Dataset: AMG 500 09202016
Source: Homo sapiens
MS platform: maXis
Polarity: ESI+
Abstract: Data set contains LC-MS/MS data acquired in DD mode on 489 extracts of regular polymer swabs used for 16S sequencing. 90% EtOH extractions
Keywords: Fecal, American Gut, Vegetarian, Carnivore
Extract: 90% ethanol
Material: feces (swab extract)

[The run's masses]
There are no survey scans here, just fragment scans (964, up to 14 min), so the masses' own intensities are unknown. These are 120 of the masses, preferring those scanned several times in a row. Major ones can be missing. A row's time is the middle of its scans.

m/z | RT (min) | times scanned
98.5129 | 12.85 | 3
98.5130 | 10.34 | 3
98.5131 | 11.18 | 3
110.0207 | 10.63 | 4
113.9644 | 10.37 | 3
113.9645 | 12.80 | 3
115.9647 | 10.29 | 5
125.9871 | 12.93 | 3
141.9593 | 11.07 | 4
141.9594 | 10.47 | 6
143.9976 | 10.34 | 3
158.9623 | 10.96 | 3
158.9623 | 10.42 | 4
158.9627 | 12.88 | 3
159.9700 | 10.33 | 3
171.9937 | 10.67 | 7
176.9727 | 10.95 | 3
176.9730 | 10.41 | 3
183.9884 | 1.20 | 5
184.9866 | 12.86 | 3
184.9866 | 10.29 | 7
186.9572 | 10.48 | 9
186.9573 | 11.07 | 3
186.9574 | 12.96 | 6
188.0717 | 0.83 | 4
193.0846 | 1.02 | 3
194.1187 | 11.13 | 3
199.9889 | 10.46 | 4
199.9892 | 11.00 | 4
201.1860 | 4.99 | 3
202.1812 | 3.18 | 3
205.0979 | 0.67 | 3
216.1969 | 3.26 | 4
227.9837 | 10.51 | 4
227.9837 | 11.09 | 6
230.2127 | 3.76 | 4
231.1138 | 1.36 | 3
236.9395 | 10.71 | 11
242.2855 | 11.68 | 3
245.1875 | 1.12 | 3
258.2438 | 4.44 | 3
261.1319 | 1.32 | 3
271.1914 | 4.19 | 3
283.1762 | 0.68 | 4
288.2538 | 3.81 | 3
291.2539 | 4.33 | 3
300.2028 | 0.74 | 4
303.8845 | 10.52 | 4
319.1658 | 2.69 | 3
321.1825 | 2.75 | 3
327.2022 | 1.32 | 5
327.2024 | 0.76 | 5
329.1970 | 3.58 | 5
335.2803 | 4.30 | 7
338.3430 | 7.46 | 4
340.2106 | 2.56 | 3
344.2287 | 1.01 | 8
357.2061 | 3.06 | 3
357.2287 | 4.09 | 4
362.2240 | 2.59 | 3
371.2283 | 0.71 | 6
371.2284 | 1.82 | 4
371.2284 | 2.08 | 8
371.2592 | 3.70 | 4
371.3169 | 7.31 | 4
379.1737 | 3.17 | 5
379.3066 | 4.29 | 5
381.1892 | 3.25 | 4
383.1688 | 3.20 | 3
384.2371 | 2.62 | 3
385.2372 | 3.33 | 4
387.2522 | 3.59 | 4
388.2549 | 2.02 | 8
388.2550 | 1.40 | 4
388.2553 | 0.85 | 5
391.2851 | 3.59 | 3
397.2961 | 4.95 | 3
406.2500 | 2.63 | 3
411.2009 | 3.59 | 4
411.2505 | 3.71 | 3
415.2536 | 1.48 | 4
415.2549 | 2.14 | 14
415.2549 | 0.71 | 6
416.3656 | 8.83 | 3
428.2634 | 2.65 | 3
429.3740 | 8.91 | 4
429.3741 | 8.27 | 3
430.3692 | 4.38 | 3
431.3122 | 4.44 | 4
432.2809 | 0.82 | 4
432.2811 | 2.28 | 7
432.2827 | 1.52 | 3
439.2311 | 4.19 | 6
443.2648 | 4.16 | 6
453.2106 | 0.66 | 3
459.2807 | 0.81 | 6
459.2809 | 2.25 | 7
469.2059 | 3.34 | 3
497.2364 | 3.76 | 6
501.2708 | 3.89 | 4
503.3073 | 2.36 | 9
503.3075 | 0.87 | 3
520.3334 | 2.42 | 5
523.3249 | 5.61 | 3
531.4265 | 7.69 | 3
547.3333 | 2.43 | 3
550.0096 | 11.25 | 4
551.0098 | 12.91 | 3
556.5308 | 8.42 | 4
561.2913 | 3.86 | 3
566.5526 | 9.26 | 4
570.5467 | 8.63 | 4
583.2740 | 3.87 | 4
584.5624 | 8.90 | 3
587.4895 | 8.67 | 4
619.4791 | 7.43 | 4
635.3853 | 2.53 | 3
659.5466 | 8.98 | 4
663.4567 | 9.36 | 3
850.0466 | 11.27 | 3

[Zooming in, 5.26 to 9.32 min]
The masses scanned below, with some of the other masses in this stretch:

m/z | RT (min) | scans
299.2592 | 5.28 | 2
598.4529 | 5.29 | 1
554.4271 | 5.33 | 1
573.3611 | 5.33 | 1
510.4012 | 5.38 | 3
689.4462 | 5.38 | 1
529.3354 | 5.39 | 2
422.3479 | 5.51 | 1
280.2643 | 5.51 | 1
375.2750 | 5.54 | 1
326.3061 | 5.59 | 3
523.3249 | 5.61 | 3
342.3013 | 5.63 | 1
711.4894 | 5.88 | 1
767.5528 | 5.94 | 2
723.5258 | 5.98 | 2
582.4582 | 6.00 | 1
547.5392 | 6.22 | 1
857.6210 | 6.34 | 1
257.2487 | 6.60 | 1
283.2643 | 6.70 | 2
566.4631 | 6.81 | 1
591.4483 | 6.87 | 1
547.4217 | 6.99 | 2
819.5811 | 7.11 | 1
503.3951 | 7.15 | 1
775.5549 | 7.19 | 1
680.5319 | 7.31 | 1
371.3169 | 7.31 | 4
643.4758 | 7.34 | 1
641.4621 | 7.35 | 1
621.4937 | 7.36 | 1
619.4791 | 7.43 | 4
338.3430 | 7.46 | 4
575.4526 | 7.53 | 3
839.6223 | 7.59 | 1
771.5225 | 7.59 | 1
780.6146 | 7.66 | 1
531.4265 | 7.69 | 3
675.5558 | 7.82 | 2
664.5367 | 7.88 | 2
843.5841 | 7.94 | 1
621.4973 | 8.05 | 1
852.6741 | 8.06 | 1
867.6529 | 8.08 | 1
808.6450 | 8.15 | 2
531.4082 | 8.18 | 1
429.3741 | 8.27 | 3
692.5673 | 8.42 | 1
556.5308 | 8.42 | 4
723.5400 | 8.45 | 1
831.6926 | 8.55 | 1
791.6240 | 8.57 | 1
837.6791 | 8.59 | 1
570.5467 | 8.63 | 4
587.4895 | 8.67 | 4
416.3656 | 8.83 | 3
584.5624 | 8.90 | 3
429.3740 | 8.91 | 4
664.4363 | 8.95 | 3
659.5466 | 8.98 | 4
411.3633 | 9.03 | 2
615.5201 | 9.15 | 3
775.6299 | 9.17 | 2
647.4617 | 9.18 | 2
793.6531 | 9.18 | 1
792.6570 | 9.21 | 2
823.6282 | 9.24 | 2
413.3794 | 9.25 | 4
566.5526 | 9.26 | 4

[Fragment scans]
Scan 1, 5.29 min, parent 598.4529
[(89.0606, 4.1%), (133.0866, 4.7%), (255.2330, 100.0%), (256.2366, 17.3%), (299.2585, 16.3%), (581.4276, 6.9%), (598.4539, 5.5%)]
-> Likely CCCCCCCCCCCCCC(=O)OCCOCCOCCOCCOCCOCCOCCOCCO or a close isomer (C30H60O10, [M+NH4]+). (p = 0.73).
Peak assignments:
- 598.4539 precursor
- 581.4276 C30H61O10+
- 299.2585 C18H35O3+
- 255.2330 C16H31O2+
- 133.0866 C6H13O3+
- 89.0606 C4H9O2+

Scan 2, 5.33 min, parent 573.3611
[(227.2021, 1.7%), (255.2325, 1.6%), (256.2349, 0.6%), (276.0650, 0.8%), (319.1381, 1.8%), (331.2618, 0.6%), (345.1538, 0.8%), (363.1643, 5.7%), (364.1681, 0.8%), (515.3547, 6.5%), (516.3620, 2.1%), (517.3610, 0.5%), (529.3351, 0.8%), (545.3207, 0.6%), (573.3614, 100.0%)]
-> Ion C28H54NaO10+, likely [M+Na]+ of C28H54O10; structure open. (p = 0.92).
Peak assignments:
- 573.3614 precursor
- 529.3351 C26H50NaO9+
- 363.1643 C14H28NaO9+
- 345.1538 C14H26NaO8+
- 331.2618 C20H36NaO2+
- 319.1381 C12H24NaO8+
- 255.2325 C16H31O2+
- 227.2021 C14H27O2+
Possible structures for C28H54O10 [M+Na]+ (probability):
- CCCCCCCCCCCCCC(=O)OCCOCCOCCOCCOCCOCCOCC(=O)O (in silico) (22%)
- none of these (78%)

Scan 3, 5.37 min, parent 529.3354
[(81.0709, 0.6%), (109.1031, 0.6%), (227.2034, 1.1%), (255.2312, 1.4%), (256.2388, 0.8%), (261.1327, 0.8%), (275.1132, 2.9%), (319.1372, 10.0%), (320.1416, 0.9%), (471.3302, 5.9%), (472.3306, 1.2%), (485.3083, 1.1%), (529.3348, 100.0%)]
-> Ion C26H50NaO9+, likely [M+Na]+ of C26H50O9; structure open. (p = 0.99).
Peak assignments:
- 529.3348 precursor
- 485.3083 C24H46NaO8+
- 471.3302 C24H48NaO7+
- 319.1372 C12H24NaO8+
- 261.1327 C10H22NaO6+
- 81.0709 C6H9+
Possible structures for C26H50O9 [M+Na]+ (probability):
- CCCCCCCCCCCCCC(=O)OCCOCCOCCOCCOCCOCC(=O)O (in silico) (21%)
- none of these (79%)

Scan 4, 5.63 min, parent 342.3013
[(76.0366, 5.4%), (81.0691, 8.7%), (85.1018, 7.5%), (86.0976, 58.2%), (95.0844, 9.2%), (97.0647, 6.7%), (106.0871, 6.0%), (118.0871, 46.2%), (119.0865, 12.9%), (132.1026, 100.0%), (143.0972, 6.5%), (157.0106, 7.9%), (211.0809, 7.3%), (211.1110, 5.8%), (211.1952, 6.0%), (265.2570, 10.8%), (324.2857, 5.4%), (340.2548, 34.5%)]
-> [M+H]+ of C20H39NO3; a weak lead is Leu-C14:0, CCCCCCCCCCCCCC(=O)NC(CC(C)C)C(=O)O or something close to it. (p = 0.68). Class: Carboxylic acids and derivatives.
Peak assignments:
- 132.1026 C6H14NO2+
- 119.0865 C9H11+
- 118.0871 C5H12NO2+
- 106.0871 C4H12NO2+
- 97.0647 C6H9O+
- 86.0976 C5H12N+
- 85.1018 C6H13+
Possible structures for C20H39NO3 [M+H]+ (probability):
- Leu-C14:0, CCCCCCCCCCCCCC(=O)NC(CC(C)C)C(=O)O (9%)
- 2-(tetradecanoylamino)hexanoic acid, CCCCCCCCCCCCCC(=O)NC(CCCC)C(=O)O (4%)
- none of these (87%)

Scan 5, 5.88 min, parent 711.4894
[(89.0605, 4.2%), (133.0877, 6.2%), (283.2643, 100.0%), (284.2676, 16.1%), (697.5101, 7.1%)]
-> [M+H]+ of C36H70O13; a weak lead is CCCCCCCCCCCCCCCC(=O)OCCOCCOCCOCCOCCOCCOCCOCCOCCOCC(=O)O or something close to it. (p = 0.62).
Peak assignments:
- 283.2643 C18H35O2+
- 133.0877 C6H13O3+
- 89.0605 C4H9O2+

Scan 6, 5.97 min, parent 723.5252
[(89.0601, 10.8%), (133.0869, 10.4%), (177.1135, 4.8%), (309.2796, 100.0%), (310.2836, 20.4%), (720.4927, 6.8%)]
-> Ion C38H75O12+, likely [M+H]+ of C38H74O12; structure open. (p = 0.94).
Peak assignments:
- 309.2796 C20H37O2+
- 177.1135 C8H17O4+
- 133.0869 C6H13O3+
- 89.0601 C4H9O2+
Possible structures for C38H74O12 [M+H]+ (probability):
- CCCCCCCCC=CCCCCCCCC(=O)OCCOCCOCCOCCOCCOCCOCCOCCOCCOCCO (in silico) (19%)
- none of these (81%)

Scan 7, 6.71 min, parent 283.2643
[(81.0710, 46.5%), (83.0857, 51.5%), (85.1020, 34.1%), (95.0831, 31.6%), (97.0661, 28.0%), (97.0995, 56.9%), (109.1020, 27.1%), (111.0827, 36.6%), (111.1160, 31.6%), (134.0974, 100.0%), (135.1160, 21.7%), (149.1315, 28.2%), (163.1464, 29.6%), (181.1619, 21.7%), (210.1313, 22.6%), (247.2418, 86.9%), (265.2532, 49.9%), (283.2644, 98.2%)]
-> Tentative composition C18H35O2+. This scan alone may not settle the call.

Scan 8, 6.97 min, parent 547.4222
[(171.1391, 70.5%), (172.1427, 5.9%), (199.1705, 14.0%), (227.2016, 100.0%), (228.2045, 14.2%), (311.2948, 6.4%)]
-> [M+H]+ of C30H58O8; a weak lead is CCCCCCCCCCCC(=O)OCCOCCOCCOCCOCCOC(=O)CCCCCCC or something close to it. (p = 0.70).
Peak assignments:
- 311.2948 C20H39O2+
- 227.2016 C14H27O2+
- 199.1705 C12H23O2+
- 171.1391 C10H19O2+

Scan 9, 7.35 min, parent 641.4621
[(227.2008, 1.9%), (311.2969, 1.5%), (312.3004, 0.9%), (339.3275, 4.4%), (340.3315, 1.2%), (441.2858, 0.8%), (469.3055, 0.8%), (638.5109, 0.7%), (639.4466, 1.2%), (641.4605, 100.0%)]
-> [M+Na]+ of C34H66O9; a weak lead is CCCCCCCCCCCC(=O)OCCOCCOCCOCCOCCOCCOC(=O)CCCCCCCCC or something close to it. (p = 0.57).
Peak assignments:
- 641.4605 precursor
- 441.2858 C22H42NaO7+
- 339.3275 C22H43O2+
- 311.2969 C20H39O2+
- 227.2008 C14H27O2+

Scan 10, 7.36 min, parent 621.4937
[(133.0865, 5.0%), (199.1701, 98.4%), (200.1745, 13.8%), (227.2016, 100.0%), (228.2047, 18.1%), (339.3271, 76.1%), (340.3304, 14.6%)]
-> Ion C34H69O9+, likely [M+H]+ of C34H68O9; structure open. (p = 0.97). Class: Fatty Acyls.
Peak assignments:
- 339.3271 C22H43O2+
- 227.2016 C14H27O2+
- 199.1701 C12H23O2+
Possible structures for C34H68O9 [M+H]+ (probability):
- CCCCCCCCCCCCCCCCCCCC(=O)OCCOCCOCCOCCOCCOCCOCCO (in silico) (19%)
- none of these (81%)

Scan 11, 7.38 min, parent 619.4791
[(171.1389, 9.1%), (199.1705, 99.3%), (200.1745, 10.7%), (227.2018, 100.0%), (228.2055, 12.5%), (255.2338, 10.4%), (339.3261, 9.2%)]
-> Appears at about the same time as scan 9, and together they fit one molecule, C34H66O9, as [M+Na]+ there and [M+H]+ here. So this ion is probably C34H67O9+.
Peak assignments:
- 339.3261 C22H43O2+
- 255.2338 C16H31O2+
- 227.2018 C14H27O2+
- 199.1705 C12H23O2+
- 171.1389 C10H19O2+

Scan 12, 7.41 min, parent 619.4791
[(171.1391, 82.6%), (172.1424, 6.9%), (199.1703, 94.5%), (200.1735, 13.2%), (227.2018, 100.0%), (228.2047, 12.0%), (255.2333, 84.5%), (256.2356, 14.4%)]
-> Elutes with scan 9, and together they fit one molecule, C34H66O9, as [M+Na]+ there and [M+H]+ here. That would make the ion C34H67O9+.
Peak assignments:
- 255.2333 C16H31O2+
- 227.2018 C14H27O2+
- 199.1703 C12H23O2+
- 171.1391 C10H19O2+

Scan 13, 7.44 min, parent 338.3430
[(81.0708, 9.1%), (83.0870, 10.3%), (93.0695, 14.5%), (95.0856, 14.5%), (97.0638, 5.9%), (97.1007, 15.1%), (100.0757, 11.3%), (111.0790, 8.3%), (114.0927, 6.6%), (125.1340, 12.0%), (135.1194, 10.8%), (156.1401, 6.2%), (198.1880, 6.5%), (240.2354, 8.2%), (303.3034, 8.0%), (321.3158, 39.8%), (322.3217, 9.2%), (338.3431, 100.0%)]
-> Tentatively the lipid FA 22:1 amide (C22H43NO, [M+H]+). (p = 0.50).
Peak assignments:
- 338.3431 precursor
- 321.3158 C22H41O+
- 156.1401 C9H18NO+
- 125.1340 C9H17+
- 114.0927 C6H12NO+
- 100.0757 C5H10NO+
- 97.1007 C7H13+
- 95.0856 C7H11+
- 93.0695 C7H9+
- 83.0870 C6H11+
- 81.0708 C6H9+

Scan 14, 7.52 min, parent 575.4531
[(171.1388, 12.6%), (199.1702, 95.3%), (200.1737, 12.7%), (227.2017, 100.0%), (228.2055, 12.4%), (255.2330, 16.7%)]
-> Likely CCCCCCCCCCCC(=O)OCCOCCOCCOCCOCCOC(=O)CCCCCCCCC or a close isomer (C32H62O8, [M+H]+). (p = 0.71).
Peak assignments:
- 255.2330 C16H31O2+
- 227.2017 C14H27O2+
- 199.1702 C12H23O2+
- 171.1388 C10H19O2+

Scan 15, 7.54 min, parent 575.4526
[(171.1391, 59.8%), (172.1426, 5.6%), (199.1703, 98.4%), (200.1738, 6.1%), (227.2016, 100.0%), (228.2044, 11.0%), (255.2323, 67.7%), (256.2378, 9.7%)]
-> Tentative composition C32H63O8+. (p = 0.64).
Peak assignments:
- 255.2323 C16H31O2+
- 227.2016 C14H27O2+
- 199.1703 C12H23O2+
- 171.1391 C10H19O2+
Possible structures for C32H62O8 [M+H]+ (probability):
- CCCCCCCCCCCCCC(=O)OCCOCCOCCOCCOCCOC(=O)CCCCCCC (in silico) (16%)
- none of these (84%)

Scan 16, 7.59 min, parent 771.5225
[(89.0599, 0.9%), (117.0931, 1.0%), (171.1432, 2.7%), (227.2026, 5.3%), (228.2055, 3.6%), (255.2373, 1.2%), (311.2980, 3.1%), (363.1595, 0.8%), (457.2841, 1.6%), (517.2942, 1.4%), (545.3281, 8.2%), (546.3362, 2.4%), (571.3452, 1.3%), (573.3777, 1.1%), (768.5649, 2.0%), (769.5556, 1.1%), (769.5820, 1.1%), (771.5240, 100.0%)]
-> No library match. Formula: undetermined. By mass alone: 89.0599 C4H9O2+.

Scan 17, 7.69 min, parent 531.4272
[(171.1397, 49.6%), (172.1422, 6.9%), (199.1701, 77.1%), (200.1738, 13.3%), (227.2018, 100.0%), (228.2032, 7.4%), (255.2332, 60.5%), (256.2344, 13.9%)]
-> Tentative composition C30H59O7+. (p = 0.59).
Peak assignments:
- 255.2332 C16H31O2+
- 227.2018 C14H27O2+
- 199.1701 C12H23O2+
- 171.1397 C10H19O2+
Possible structures for C30H58O7 [M+H]+ (probability):
- CCCCCCCCCCCC(=O)OCCOCCOCCOCCOC(=O)CCCCCCCCC (48%)
- none of these (52%)

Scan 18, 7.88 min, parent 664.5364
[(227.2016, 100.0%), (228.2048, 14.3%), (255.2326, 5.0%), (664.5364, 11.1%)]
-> Ion C36H74NO9+, likely [M+NH4]+ of C36H70O9; structure open. (p = 0.93).
Peak assignments:
- 664.5364 precursor
- 255.2326 C16H31O2+
- 227.2016 C14H27O2+

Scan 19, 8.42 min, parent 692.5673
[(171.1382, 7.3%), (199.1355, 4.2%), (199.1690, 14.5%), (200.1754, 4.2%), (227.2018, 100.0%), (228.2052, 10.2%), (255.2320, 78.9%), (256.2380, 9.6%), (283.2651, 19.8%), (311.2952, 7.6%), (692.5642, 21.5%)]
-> Ion C38H78NO9+, likely [M+NH4]+ of C38H74O9; structure open. (p = 0.91).
Peak assignments:
- 692.5642 precursor
- 311.2952 C20H39O2+
- 283.2651 C18H35O2+
- 255.2320 C16H31O2+
- 227.2018 C14H27O2+
- 199.1690 C12H23O2+
- 171.1382 C10H19O2+
Possible structures for C38H74O9 [M+NH4]+ (probability):
- CCCCCCCCCCCCCC(=O)OCCOCCOCCOCCOCCOCCOC(=O)CCCCCCCCCCC (in silico) (22%)
- none of these (78%)

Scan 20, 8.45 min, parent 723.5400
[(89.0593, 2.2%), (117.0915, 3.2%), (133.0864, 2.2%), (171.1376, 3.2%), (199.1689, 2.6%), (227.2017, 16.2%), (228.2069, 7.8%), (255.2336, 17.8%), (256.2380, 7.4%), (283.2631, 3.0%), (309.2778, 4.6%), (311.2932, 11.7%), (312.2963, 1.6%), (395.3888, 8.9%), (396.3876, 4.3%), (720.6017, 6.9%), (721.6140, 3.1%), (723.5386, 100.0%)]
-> Tentative composition C40H76NaO9+. This ion alone may not settle the call. (p = 0.83).
Peak assignments:
- 723.5386 precursor
- 395.3888 C26H51O2+
- 309.2778 C18H38NaO2+
- 283.2631 C18H35O2+
- 255.2336 C16H31O2+
- 227.2017 C14H27O2+
- 117.0915 C6H13O2+

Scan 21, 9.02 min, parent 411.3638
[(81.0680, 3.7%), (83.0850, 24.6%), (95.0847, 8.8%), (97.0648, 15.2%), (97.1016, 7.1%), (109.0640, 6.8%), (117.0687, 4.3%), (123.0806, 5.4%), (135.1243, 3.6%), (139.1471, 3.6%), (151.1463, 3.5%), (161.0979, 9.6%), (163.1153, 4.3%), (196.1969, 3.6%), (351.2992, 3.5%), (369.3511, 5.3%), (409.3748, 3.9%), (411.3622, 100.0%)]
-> Tentative composition C29H47O+. This scan alone may not settle the call.

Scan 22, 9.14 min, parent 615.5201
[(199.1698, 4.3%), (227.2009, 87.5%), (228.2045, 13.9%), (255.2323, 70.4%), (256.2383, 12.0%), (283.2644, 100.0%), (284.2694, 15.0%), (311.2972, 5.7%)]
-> Tentative composition C36H71O7+. (p = 0.60).
Peak assignments:
- 311.2972 C20H39O2+
- 283.2644 C18H35O2+
- 255.2323 C16H31O2+
- 227.2009 C14H27O2+
- 199.1698 C12H23O2+
Possible structures for C36H70O7 [M+H]+ (probability):
- CCCCCCCCCCCCCCCC(=O)OCCOCCOCCOCCOC(=O)CCCCCCCCCCC (43%)
- none of these (57%)

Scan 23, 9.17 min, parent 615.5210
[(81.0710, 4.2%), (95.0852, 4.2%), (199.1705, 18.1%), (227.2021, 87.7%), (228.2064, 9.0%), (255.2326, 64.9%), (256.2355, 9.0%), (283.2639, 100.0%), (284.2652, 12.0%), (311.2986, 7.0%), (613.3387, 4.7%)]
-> Tentative composition C36H71O7+. (p = 0.60).
Peak assignments:
- 283.2639 C18H35O2+
- 255.2326 C16H31O2+
- 227.2021 C14H27O2+
- 199.1705 C12H23O2+
- 95.0852 C7H11+
- 81.0710 C6H9+
Possible structures for C36H70O7 [M+H]+ (probability):
- CCCCCCCCCCCCCCCC(=O)OCCOCCOCCOCCOC(=O)CCCCCCCCCCC (43%)
- none of these (57%)

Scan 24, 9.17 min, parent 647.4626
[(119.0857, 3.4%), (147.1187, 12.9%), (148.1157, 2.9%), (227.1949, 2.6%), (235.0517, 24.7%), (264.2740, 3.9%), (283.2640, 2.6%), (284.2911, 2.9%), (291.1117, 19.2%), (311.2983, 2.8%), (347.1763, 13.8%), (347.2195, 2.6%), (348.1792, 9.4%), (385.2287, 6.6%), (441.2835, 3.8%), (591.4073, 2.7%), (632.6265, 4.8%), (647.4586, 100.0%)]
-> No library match. Formula: undetermined. By mass alone: 147.1187 C11H15+, 119.0857 C9H11+.

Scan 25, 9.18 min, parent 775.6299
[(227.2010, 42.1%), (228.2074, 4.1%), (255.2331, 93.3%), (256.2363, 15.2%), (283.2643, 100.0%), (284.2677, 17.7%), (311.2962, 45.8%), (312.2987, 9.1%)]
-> Tentative composition C44H87O10+. This ion alone may not settle the call. (p = 0.87).
Peak assignments:
- 311.2962 C20H39O2+
- 283.2643 C18H35O2+
- 255.2331 C16H31O2+
- 227.2010 C14H27O2+

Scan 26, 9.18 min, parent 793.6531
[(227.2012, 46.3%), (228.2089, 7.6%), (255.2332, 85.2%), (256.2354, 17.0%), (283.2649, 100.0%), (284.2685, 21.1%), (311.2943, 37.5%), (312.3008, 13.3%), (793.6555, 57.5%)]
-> Tentative composition C44H90NO10+. The selected precursor is its M+1 isotope peak. (p = 0.69)

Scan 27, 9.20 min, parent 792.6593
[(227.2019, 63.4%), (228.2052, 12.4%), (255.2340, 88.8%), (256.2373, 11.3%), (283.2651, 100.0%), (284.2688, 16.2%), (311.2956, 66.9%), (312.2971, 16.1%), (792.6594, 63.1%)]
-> [M+NH4]+ of C44H86O10; a weak lead is CCCCCCCCCCCCCCCCCC(=O)OCCOCCOCCOCCOCCOCCOCCOC(=O)CCCCCCCCCCC or something close to it. (p = 0.58). Class: Glycerolipids.
Peak assignments:
- 792.6594 precursor
- 311.2956 C20H39O2+
- 283.2651 C18H35O2+
- 255.2340 C16H31O2+
- 227.2019 C14H27O2+

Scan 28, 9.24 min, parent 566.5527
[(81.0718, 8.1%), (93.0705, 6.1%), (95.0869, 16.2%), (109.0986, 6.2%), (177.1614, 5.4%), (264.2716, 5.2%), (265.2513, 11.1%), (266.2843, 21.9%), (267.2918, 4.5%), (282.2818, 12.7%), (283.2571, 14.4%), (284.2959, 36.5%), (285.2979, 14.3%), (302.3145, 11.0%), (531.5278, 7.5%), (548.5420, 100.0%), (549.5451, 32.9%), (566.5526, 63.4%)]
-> Tentatively the lipid Cer 36:1;O2 (C36H71NO3, [M+H]+). (p = 0.54).
Peak assignments:
- 566.5526 precursor
- 548.5420 C36H70NO2+
- 284.2959 C18H38NO+
- 282.2818 C18H36NO+
- 266.2843 C18H36N+
- 264.2716 C18H34N+
- 95.0869 C7H11+
- 93.0705 C7H9+

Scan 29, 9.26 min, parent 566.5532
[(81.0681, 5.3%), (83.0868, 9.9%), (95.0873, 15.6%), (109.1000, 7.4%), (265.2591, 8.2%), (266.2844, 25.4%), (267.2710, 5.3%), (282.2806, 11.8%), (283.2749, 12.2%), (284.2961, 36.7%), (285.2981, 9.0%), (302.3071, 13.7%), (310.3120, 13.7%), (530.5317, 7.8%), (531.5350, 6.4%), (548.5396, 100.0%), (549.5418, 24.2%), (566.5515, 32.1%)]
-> Tentatively the lipid Cer 36:1;O2 (C36H71NO3, [M+H]+). (p = 0.55).
Peak assignments:
- 566.5515 precursor
- 548.5396 C36H70NO2+
- 530.5317 C36H68NO+
- 310.3120 C20H40NO+
- 302.3071 C18H40NO2+
- 284.2961 C18H38NO+
- 282.2806 C18H36NO+
- 267.2710 C18H35O+
- 266.2844 C18H36N+
- 83.0868 C6H11+

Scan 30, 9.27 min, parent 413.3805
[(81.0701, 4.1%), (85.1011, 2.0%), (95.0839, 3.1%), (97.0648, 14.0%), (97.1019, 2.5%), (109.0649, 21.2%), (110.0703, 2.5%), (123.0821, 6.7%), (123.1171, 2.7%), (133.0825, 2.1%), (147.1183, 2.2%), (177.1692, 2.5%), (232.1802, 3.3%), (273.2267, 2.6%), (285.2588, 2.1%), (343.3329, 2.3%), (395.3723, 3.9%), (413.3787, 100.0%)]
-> Tentative composition C29H49O+. This scan alone may not settle the call. (p = 0.87).
Peak assignments:
- 413.3787 precursor
- 285.2588 C21H33+
- 147.1183 C11H15+
- 123.1171 C9H15+
- 123.0821 C8H11O+
- 109.0649 C7H9O+
- 97.1019 C7H13+
- 97.0648 C6H9O+
- 85.1011 C6H13+
- 81.0701 C6H9+

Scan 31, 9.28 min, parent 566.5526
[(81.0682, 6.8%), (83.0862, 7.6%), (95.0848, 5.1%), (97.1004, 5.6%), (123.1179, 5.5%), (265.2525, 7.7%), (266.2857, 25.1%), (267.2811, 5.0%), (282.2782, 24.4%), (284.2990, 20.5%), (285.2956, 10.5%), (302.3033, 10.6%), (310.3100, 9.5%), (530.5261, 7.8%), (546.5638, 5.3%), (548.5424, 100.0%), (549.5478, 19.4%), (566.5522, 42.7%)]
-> Ion C36H72NO3+, likely [M+H]+ of C36H71NO3; structure open. This scan alone may not settle the call. (p = 0.77).
Peak assignments:
- 566.5522 precursor
- 548.5424 C36H70NO2+
- 266.2857 C18H36N+
- 265.2525 C18H33O+
- 123.1179 C9H15+
- 83.0862 C6H11+

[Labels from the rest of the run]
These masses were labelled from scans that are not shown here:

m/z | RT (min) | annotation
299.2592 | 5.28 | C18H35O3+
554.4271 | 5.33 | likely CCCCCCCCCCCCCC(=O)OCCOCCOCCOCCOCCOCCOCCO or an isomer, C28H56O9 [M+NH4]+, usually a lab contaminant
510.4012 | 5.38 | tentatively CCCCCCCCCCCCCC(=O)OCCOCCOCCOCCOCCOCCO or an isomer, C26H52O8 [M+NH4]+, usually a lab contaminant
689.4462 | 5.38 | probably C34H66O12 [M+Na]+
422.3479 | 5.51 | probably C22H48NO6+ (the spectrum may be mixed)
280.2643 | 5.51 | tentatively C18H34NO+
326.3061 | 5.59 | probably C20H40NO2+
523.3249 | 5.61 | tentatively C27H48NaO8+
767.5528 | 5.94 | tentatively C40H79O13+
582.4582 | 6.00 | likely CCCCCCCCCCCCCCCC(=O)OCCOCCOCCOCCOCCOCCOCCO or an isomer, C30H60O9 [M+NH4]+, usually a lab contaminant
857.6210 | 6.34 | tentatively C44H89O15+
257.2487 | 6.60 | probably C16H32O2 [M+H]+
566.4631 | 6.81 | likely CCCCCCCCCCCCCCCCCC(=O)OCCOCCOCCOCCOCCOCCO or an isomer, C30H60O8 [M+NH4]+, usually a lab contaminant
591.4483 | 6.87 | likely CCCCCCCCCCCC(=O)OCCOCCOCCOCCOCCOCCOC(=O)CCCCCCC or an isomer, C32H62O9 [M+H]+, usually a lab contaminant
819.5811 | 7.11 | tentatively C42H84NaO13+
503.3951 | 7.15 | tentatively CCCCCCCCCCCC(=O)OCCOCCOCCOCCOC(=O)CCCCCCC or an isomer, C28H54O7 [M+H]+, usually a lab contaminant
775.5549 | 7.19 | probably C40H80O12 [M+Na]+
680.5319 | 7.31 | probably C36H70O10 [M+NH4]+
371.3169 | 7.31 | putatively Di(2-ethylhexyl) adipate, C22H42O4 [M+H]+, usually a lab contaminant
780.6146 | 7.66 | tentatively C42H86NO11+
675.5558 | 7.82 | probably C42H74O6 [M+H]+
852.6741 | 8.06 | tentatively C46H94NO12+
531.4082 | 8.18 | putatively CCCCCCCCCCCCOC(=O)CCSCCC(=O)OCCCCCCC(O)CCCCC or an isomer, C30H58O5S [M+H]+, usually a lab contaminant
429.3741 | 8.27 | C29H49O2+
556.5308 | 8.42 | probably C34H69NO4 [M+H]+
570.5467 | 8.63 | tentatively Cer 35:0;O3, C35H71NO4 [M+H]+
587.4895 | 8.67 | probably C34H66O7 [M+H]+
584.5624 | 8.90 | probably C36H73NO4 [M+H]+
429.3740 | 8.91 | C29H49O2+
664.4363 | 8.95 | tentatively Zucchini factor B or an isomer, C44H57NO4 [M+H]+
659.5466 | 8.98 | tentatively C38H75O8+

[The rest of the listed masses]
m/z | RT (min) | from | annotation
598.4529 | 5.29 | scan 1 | likely CCCCCCCCCCCCCC(=O)OCCOCCOCCOCCOCCOCCOCCOCCO or an isomer, C30H60O10 [M+NH4]+, usually a lab contaminant
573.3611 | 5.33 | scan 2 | probably C28H54O10 [M+Na]+
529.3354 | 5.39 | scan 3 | probably C26H50O9 [M+Na]+
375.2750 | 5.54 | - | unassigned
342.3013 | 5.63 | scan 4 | tentatively Leu-C14:0 or an isomer, C20H39NO3 [M+H]+
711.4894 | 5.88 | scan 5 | tentatively CCCCCCCCCCCCCCCC(=O)OCCOCCOCCOCCOCCOCCOCCOCCOCCOCC(=O)O or an isomer, C36H70O13 [M+H]+, usually a lab contaminant
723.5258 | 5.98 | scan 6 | probably C38H74O12 [M+H]+
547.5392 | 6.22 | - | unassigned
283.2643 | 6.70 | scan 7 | tentatively C18H35O2+
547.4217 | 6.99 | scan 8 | tentatively CCCCCCCCCCCC(=O)OCCOCCOCCOCCOCCOC(=O)CCCCCCC or an isomer, C30H58O8 [M+H]+, usually a lab contaminant
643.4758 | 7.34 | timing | probably [M+Na]+ of the molecule that gives 621.4937 (C34H68O9)
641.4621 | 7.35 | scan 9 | tentatively CCCCCCCCCCCC(=O)OCCOCCOCCOCCOCCOCCOC(=O)CCCCCCCCC or an isomer, C34H66O9 [M+Na]+, usually a lab contaminant
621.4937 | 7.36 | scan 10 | probably C34H68O9 [M+H]+
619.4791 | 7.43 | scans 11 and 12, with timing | probably [M+H]+ of the molecule that gives 641.4621 (C34H66O9), usually a lab contaminant
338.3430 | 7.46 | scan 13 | tentatively FA 22:1 amide, C22H43NO [M+H]+, usually a lab contaminant
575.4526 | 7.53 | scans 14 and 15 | likely CCCCCCCCCCCC(=O)OCCOCCOCCOCCOCCOC(=O)CCCCCCCCC or an isomer, C32H62O8 [M+H]+, usually a lab contaminant
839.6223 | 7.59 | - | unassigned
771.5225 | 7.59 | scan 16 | unassigned
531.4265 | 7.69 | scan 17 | tentatively C30H59O7+
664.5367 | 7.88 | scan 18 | probably C36H70O9 [M+NH4]+
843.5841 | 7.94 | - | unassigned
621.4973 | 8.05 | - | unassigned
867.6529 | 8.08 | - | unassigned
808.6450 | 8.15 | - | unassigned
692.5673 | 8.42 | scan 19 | probably C38H74O9 [M+NH4]+
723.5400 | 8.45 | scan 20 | tentatively C40H76NaO9+
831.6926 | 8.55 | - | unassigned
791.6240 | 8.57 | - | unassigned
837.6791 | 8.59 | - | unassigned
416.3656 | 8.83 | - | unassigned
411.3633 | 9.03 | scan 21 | tentatively C29H47O+
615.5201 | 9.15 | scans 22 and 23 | tentatively C36H71O7+
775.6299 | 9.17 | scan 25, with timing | probably [M+H]+ of the molecule that gives 792.6570 (C44H86O10), usually a lab contaminant
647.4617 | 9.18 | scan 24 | unassigned
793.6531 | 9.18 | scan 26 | perhaps an isotope peak of C44H90NO10+
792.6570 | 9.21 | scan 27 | tentatively CCCCCCCCCCCCCCCCCC(=O)OCCOCCOCCOCCOCCOCCOCCOC(=O)CCCCCCCCCCC or an isomer, C44H86O10 [M+NH4]+, usually a lab contaminant
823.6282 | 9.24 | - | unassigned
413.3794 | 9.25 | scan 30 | tentatively C29H49O+
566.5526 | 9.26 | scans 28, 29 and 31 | tentatively Cer 36:1;O2, C36H71NO3 [M+H]+

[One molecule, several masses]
- At 7.35 min, 2 masses probably come from one molecule, tentatively CCCCCCCCCCCC(=O)OCCOCCOCCOCCOCCOCCOC(=O)CCCCCCCCC or an isomer (C34H66O9), usually a lab contaminant: 641.4621 [M+Na]+ and 619.4791 [M+H]+.
- At 7.36 min, 2 masses probably come from one molecule, C34H68O9: 621.4937 [M+H]+ and 643.4758 [M+Na]+.
- At 9.21 min, 2 masses probably come from one molecule, tentatively CCCCCCCCCCCCCCCCCC(=O)OCCOCCOCCOCCOCCOCCOCCOC(=O)CCCCCCCCCCC or an isomer (C44H86O10), usually a lab contaminant: 792.6570 [M+NH4]+ and 775.6299 [M+H]+.